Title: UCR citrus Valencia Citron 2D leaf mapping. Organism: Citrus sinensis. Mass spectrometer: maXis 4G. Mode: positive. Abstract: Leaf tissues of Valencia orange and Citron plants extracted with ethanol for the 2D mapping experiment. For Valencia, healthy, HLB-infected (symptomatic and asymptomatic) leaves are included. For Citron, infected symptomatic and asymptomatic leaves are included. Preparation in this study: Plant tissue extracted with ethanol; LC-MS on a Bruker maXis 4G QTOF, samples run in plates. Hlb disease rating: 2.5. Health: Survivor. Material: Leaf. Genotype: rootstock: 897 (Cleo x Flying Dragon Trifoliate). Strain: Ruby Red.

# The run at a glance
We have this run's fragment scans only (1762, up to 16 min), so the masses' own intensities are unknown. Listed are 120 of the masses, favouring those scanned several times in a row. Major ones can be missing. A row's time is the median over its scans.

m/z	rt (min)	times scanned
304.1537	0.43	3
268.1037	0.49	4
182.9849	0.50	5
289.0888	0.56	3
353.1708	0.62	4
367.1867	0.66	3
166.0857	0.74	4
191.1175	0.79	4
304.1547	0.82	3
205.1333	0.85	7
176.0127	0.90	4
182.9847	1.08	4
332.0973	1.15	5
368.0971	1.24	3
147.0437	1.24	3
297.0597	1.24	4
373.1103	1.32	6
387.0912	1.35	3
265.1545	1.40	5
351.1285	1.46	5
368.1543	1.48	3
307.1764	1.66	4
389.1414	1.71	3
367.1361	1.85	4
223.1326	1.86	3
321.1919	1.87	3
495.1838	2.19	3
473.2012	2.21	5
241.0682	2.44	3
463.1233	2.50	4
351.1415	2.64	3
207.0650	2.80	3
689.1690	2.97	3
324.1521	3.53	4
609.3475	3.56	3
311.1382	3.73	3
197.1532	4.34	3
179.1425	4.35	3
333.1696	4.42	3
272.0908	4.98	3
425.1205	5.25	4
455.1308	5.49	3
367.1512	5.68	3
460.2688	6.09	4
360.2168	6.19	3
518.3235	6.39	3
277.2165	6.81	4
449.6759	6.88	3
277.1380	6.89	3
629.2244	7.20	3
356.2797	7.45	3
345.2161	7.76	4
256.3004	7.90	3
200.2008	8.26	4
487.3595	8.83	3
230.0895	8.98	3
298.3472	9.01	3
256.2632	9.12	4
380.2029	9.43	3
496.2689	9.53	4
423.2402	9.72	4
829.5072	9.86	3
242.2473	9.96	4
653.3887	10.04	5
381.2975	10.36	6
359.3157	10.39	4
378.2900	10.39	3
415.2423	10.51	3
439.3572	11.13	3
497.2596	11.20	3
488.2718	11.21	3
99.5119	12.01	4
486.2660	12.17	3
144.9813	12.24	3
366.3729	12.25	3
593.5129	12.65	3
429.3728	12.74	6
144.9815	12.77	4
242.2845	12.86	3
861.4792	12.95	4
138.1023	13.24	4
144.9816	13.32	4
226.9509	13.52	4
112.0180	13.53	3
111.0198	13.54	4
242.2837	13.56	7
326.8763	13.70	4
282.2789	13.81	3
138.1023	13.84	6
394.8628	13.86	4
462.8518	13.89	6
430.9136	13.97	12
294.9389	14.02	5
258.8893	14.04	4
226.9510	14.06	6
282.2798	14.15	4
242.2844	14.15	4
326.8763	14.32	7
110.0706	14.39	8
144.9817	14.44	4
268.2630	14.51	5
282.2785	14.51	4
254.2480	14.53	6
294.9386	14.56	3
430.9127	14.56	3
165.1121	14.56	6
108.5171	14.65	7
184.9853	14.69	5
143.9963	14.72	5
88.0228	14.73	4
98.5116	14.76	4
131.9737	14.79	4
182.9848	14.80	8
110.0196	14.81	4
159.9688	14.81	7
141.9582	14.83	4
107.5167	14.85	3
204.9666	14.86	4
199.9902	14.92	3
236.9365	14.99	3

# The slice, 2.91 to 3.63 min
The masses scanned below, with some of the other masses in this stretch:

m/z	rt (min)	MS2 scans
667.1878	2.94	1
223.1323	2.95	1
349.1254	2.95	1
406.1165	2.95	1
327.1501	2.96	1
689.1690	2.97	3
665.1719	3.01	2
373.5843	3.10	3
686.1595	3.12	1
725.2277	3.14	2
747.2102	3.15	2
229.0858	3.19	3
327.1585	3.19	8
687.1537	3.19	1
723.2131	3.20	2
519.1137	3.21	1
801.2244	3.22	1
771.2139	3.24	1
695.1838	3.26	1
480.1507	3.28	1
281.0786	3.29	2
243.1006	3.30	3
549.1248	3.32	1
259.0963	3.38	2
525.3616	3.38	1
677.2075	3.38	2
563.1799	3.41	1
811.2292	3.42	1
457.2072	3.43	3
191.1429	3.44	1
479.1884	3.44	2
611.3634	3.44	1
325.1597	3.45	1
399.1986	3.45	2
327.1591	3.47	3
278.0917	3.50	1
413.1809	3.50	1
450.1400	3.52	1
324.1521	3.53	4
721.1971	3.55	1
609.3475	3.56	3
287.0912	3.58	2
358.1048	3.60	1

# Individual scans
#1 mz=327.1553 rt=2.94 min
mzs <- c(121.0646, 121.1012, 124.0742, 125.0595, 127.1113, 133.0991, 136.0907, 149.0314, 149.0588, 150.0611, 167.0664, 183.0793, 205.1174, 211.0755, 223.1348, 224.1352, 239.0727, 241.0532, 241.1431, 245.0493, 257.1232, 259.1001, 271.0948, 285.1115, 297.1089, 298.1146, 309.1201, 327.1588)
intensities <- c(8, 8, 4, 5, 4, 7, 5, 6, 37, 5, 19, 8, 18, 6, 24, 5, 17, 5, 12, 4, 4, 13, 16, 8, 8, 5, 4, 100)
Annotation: Mass differences fit C8H13NO5 to 124.0742. Fragments with one fitting formula: 121.1012 C9H13+.

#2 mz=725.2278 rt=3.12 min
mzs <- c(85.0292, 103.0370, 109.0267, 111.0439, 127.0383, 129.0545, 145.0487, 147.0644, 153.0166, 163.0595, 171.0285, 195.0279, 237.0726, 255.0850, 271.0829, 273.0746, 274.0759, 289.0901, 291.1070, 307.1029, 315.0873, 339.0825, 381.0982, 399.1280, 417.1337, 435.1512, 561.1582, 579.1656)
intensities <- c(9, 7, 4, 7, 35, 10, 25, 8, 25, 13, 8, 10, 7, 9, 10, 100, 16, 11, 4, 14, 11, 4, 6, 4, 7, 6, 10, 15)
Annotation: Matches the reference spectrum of Melitidin. Formula C33H40O18, ion [M+H]+, structure CC1OC(OC2C(Oc3cc(O)c4c(c3)OC(c3ccc(O)cc3)CC4=O)OC(COC(=O)CC(C)(O)CC(=O)O)C(O)C2O)C(O)C(O)C1O. A positional isomer or stereoisomer could give the same spectrum. (Flavonoids)

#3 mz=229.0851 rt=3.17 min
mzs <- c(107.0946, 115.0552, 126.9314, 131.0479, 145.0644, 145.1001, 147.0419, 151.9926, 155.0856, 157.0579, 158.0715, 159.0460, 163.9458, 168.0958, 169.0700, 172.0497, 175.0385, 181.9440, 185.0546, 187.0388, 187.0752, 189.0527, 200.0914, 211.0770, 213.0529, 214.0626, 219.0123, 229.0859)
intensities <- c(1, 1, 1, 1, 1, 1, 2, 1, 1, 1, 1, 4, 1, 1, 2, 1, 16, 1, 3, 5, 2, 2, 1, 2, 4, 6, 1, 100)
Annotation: The ion is C14H13O3+. Estimated probability 1.00.

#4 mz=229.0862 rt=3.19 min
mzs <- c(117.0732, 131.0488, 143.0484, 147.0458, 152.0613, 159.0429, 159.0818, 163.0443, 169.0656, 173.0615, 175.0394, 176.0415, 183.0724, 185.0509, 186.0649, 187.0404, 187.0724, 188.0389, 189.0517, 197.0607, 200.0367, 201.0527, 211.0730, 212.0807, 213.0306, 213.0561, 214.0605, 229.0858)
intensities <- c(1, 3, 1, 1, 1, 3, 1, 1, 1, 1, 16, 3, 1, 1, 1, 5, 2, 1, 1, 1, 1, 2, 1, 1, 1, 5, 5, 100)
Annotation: The ion is C14H13O3+. Estimated probability 1.00. Class: Coumarins and derivatives.

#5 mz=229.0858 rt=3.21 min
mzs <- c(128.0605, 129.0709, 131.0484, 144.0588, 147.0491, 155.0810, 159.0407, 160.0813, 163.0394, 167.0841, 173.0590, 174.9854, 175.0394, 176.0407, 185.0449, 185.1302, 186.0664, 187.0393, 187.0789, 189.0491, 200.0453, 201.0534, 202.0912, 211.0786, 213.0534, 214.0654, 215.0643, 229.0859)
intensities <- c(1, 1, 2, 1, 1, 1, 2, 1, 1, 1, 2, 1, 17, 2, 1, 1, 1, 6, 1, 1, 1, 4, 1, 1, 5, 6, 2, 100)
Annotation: C14H13O3+; most likely C14H12O3 as [M+H]+. No structure assigned. Estimated probability 0.94.
Chance of each structure for C14H12O3 [M+H]+: Seselin, CC1(C)C=Cc2c(ccc3ccc(=O)oc23)O1, p=0.19; Xanthyletin, CC1(C)C=Cc2cc3ccc(=O)oc3cc2O1, p=0.11; none of these, p=0.70

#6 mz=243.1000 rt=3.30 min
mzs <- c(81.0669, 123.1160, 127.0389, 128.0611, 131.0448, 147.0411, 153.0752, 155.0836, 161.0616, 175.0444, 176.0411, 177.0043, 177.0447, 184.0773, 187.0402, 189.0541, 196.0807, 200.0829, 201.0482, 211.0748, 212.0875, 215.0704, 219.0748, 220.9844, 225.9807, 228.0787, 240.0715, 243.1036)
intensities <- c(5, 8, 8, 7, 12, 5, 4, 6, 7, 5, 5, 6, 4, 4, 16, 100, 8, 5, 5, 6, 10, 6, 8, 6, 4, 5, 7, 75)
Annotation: Best ion formula, uncertain: C15H15O3+. Estimated probability 0.81. Class: Coumarins and derivatives.

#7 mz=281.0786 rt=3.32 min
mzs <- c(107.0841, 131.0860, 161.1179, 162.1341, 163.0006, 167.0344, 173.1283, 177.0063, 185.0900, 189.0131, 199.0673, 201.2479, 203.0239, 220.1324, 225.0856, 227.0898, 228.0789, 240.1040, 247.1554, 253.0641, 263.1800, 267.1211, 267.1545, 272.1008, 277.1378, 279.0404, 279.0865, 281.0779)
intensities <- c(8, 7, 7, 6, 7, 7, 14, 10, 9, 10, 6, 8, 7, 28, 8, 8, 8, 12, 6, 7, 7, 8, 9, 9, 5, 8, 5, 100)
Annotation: The ion is C15H14NaO4+. Another ion of the same compound would help confirm this.

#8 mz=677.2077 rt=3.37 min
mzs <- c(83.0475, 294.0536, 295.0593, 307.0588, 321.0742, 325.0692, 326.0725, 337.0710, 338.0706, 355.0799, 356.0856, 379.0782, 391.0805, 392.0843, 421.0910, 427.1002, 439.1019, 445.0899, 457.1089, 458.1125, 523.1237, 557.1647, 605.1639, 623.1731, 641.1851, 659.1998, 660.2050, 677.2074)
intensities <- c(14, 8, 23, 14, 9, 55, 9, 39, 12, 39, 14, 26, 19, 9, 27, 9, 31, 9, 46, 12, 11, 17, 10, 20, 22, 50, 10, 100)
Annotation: Mass differences fit H2O to 659.1998, 2 H2O to 641.1851, 3 H2O to 623.1731. Best ion formula, uncertain: C32H37O16+. A better scan would help confirm this. Estimated probability 0.82.

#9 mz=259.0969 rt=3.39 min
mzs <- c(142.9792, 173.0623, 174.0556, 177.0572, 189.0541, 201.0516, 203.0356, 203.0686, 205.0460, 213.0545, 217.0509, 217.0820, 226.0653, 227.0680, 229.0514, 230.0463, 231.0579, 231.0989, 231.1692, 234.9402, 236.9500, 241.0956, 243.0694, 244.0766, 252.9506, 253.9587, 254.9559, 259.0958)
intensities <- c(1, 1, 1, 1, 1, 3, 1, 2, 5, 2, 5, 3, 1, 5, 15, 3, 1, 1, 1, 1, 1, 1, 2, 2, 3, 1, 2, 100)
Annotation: Mass differences fit C3H6 to 217.0509, C2H6O to 213.0545. The ion is C15H15O4+. A better scan would help confirm this. Estimated probability 0.96.

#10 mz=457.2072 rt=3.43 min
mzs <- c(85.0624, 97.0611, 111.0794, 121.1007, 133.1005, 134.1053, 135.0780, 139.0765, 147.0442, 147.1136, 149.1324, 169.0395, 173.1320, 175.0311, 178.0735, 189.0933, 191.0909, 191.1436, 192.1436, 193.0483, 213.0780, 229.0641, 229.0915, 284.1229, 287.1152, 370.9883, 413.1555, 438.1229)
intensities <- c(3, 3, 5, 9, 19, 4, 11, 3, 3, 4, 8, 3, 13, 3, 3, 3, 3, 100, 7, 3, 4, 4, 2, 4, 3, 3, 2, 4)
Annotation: Mass differences fit C12H20O10 to 133.1005. Best ion formula, uncertain: C22H33O10+. Estimated probability 0.65.

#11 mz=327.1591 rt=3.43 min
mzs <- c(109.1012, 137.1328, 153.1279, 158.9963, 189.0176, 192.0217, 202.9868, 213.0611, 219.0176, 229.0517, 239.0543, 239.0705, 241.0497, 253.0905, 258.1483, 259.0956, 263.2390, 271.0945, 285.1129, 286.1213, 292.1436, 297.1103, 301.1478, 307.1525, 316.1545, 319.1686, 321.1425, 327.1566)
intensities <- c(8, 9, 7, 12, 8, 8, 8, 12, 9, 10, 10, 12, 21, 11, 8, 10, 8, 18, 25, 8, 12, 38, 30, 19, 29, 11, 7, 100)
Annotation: Mass differences fit C3H6 to 285.1129, C4H8 to 271.0945, C5H8 to 259.0956. C20H23O4+; most likely C20H22O4 as [M+H]+. No structure assigned.

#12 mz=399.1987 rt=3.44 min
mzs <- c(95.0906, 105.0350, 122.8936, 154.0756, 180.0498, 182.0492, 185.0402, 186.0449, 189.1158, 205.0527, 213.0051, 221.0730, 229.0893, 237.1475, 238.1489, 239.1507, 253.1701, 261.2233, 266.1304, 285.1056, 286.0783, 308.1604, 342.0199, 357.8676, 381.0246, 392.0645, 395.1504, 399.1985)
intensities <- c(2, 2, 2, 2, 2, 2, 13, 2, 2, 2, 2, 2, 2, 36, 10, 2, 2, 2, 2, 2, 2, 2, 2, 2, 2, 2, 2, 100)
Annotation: Mass differences fit C6H10O5 to 237.1475. Best ion formula, uncertain: C18H32NaO8+. Estimated probability 0.57.

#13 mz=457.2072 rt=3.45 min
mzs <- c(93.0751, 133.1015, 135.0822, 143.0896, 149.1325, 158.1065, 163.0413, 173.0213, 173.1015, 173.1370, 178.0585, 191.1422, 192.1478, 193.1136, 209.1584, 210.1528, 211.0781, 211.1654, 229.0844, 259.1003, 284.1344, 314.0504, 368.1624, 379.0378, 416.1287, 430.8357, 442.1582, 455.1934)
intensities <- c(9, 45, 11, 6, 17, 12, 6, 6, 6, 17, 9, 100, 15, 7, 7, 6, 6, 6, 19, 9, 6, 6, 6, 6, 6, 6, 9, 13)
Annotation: Mass differences fit C12H20O10 to 133.1015. Best ion formula, uncertain: C22H33O10+. Estimated probability 0.67.

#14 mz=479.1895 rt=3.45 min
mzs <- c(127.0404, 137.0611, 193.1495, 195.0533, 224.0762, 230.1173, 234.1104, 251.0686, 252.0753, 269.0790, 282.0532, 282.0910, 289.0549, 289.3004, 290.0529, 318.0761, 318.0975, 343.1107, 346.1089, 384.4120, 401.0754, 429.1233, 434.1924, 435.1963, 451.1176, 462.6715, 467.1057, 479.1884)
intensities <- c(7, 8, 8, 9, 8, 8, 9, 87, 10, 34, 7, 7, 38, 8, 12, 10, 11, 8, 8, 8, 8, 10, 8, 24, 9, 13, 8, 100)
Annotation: Mass differences fit CO2 to 435.1963. Best ion formula, uncertain: C22H32NaO10+. Another ion of the same compound would help confirm this. Estimated probability 0.78.

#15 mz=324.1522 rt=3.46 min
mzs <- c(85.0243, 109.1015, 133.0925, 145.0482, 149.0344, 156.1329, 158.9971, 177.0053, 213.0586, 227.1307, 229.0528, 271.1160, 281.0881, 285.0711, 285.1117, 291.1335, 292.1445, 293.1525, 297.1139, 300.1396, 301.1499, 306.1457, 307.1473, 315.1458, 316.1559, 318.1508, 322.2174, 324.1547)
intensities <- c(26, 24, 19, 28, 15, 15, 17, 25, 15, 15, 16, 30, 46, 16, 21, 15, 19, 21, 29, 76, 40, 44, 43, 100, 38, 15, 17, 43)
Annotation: Fragments with one fitting formula: 109.1015 C8H13+.

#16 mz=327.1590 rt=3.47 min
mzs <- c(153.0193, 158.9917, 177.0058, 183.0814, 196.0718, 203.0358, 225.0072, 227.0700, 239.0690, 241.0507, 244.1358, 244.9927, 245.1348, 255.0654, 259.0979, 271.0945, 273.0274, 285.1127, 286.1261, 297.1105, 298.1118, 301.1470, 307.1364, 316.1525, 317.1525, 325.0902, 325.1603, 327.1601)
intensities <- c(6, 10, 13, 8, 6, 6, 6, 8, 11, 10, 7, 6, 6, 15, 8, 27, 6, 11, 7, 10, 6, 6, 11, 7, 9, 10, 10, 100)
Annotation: Mass differences fit C3H6 to 285.1127, C4H8 to 271.0945, C5H8 to 259.0979. Best ion formula, uncertain: C20H23O4+.

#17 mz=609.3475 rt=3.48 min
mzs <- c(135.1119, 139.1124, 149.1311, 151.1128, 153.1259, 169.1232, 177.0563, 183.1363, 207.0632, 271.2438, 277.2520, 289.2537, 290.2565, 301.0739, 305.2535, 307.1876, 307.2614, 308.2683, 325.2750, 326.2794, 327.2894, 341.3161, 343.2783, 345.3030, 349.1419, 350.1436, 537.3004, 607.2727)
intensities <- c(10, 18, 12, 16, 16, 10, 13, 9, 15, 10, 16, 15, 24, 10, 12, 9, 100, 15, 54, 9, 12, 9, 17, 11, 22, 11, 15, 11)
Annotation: Fragments with one fitting formula: 151.1128 C10H15O+, 135.1119 C5H15N2O2+.

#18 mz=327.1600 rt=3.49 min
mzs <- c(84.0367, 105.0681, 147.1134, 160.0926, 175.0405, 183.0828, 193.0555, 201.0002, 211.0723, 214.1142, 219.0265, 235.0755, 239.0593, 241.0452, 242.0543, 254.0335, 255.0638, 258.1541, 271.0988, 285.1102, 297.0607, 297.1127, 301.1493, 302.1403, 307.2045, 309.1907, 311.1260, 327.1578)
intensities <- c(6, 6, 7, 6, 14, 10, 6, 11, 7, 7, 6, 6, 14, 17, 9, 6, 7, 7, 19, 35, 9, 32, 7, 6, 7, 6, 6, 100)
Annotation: Mass differences fit C4H8 to 271.0988. Best ion formula, uncertain: C20H23O4+.

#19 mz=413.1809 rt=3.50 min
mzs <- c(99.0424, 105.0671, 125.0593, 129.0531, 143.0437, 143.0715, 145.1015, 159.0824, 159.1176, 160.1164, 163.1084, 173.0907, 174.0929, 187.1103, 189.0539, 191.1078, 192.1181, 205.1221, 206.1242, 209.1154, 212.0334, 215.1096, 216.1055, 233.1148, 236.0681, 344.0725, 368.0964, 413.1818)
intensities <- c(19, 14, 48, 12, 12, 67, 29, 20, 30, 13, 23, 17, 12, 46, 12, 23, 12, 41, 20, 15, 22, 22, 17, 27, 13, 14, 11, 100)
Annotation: Mass differences fit C6H12O6 to 233.1148. Best ion formula, uncertain: C20H29O9+. Estimated probability 0.54.

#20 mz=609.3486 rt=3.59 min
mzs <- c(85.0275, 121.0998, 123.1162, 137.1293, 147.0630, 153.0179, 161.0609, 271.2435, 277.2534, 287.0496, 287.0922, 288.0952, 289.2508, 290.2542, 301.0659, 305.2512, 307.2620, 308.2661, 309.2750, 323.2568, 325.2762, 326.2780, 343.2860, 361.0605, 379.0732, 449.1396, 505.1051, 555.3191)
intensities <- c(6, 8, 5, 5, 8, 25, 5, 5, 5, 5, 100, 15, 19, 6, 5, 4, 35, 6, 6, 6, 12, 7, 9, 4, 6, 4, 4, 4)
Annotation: Best ion formula, uncertain: C29H53O13+. Another ion of the same compound would help confirm this. Estimated probability 0.65.

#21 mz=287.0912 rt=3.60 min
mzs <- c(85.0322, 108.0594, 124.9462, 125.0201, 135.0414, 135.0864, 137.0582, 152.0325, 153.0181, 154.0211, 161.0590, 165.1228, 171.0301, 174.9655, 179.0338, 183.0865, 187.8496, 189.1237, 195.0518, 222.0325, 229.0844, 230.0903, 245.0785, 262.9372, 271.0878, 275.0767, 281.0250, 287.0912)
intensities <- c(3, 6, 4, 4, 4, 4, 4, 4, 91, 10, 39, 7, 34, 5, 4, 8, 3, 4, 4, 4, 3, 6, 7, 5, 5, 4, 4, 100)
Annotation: Tentatively isosakuranetin, COc1ccc(C2CC(=O)c3c(O)cc(O)cc3O2)cc1 (C16H14O5, [M+H]+). Estimated probability 0.56. Class: Flavonoids.
Chance of each structure for C16H14O5 [M+H]+: isosakuranetin, COc1ccc(C2CC(=O)c3c(O)cc(O)cc3O2)cc1, p=0.56; Cc1ccc(C=CC(=O)c2c(O)cc(O)cc2O)cc1O, p=0.04; COc1cccc(C2CC(=O)c3c(O)cc(O)cc3O2)c1, p=0.03; none of these, p=0.37

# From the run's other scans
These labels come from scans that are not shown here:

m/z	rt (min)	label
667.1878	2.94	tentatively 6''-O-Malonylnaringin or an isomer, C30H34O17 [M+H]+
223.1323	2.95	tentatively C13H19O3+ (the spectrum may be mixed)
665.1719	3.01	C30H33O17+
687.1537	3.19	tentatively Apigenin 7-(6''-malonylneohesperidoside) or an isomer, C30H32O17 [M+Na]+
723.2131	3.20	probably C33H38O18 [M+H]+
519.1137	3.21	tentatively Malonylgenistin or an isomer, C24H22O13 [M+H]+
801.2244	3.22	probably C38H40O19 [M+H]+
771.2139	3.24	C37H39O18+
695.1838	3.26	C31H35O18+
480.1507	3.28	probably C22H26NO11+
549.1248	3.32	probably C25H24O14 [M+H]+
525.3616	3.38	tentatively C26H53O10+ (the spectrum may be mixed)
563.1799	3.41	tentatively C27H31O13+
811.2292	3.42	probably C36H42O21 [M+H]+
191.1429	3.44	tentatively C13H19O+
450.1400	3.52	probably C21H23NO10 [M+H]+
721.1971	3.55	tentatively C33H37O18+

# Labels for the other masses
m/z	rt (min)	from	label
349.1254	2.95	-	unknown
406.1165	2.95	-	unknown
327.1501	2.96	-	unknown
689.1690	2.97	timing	probably [M+Na]+ of the molecule that gives 667.1878 (tentatively 6''-O-Malonylnaringin or an isomer)
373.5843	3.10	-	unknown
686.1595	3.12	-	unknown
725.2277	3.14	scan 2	putatively Melitidin or an isomer, C33H40O18 [M+H]+
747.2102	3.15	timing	probably [M+Na]+ of the molecule that gives 725.2277 (putatively Melitidin or an isomer)
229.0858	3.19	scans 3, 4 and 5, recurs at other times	probably C14H12O3 [M+H]+ (perhaps background, or a peak's tail)
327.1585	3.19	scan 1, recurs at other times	unknown (perhaps background, or a peak's tail)
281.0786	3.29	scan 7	probably C15H14NaO4+
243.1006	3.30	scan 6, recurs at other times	tentatively C15H15O3+ (perhaps background, or a peak's tail)
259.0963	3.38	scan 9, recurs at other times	probably C15H15O4+ (perhaps background, or a peak's tail)
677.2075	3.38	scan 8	tentatively C32H37O16+
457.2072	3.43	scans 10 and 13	tentatively C22H33O10+
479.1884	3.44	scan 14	tentatively C22H32NaO10+
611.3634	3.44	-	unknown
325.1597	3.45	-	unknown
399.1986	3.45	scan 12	tentatively C18H32NaO8+
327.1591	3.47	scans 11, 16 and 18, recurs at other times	probably C20H22O4 [M+H]+ (perhaps background, or a peak's tail)
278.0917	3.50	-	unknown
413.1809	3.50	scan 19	tentatively C20H29O9+
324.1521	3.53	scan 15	unknown
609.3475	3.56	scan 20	tentatively C29H53O13+
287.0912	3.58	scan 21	tentatively isosakuranetin, C16H14O5 [M+H]+
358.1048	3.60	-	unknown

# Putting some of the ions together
- At 2.94 min, 2 masses probably come from one molecule, tentatively 6''-O-Malonylnaringin or an isomer (C30H34O17): 667.1878 [M+H]+ and 689.1690 [M+Na]+.
- At 3.14 min, 2 masses probably come from one molecule, putatively Melitidin or an isomer (C33H40O18): 725.2277 [M+H]+ and 747.2102 [M+Na]+.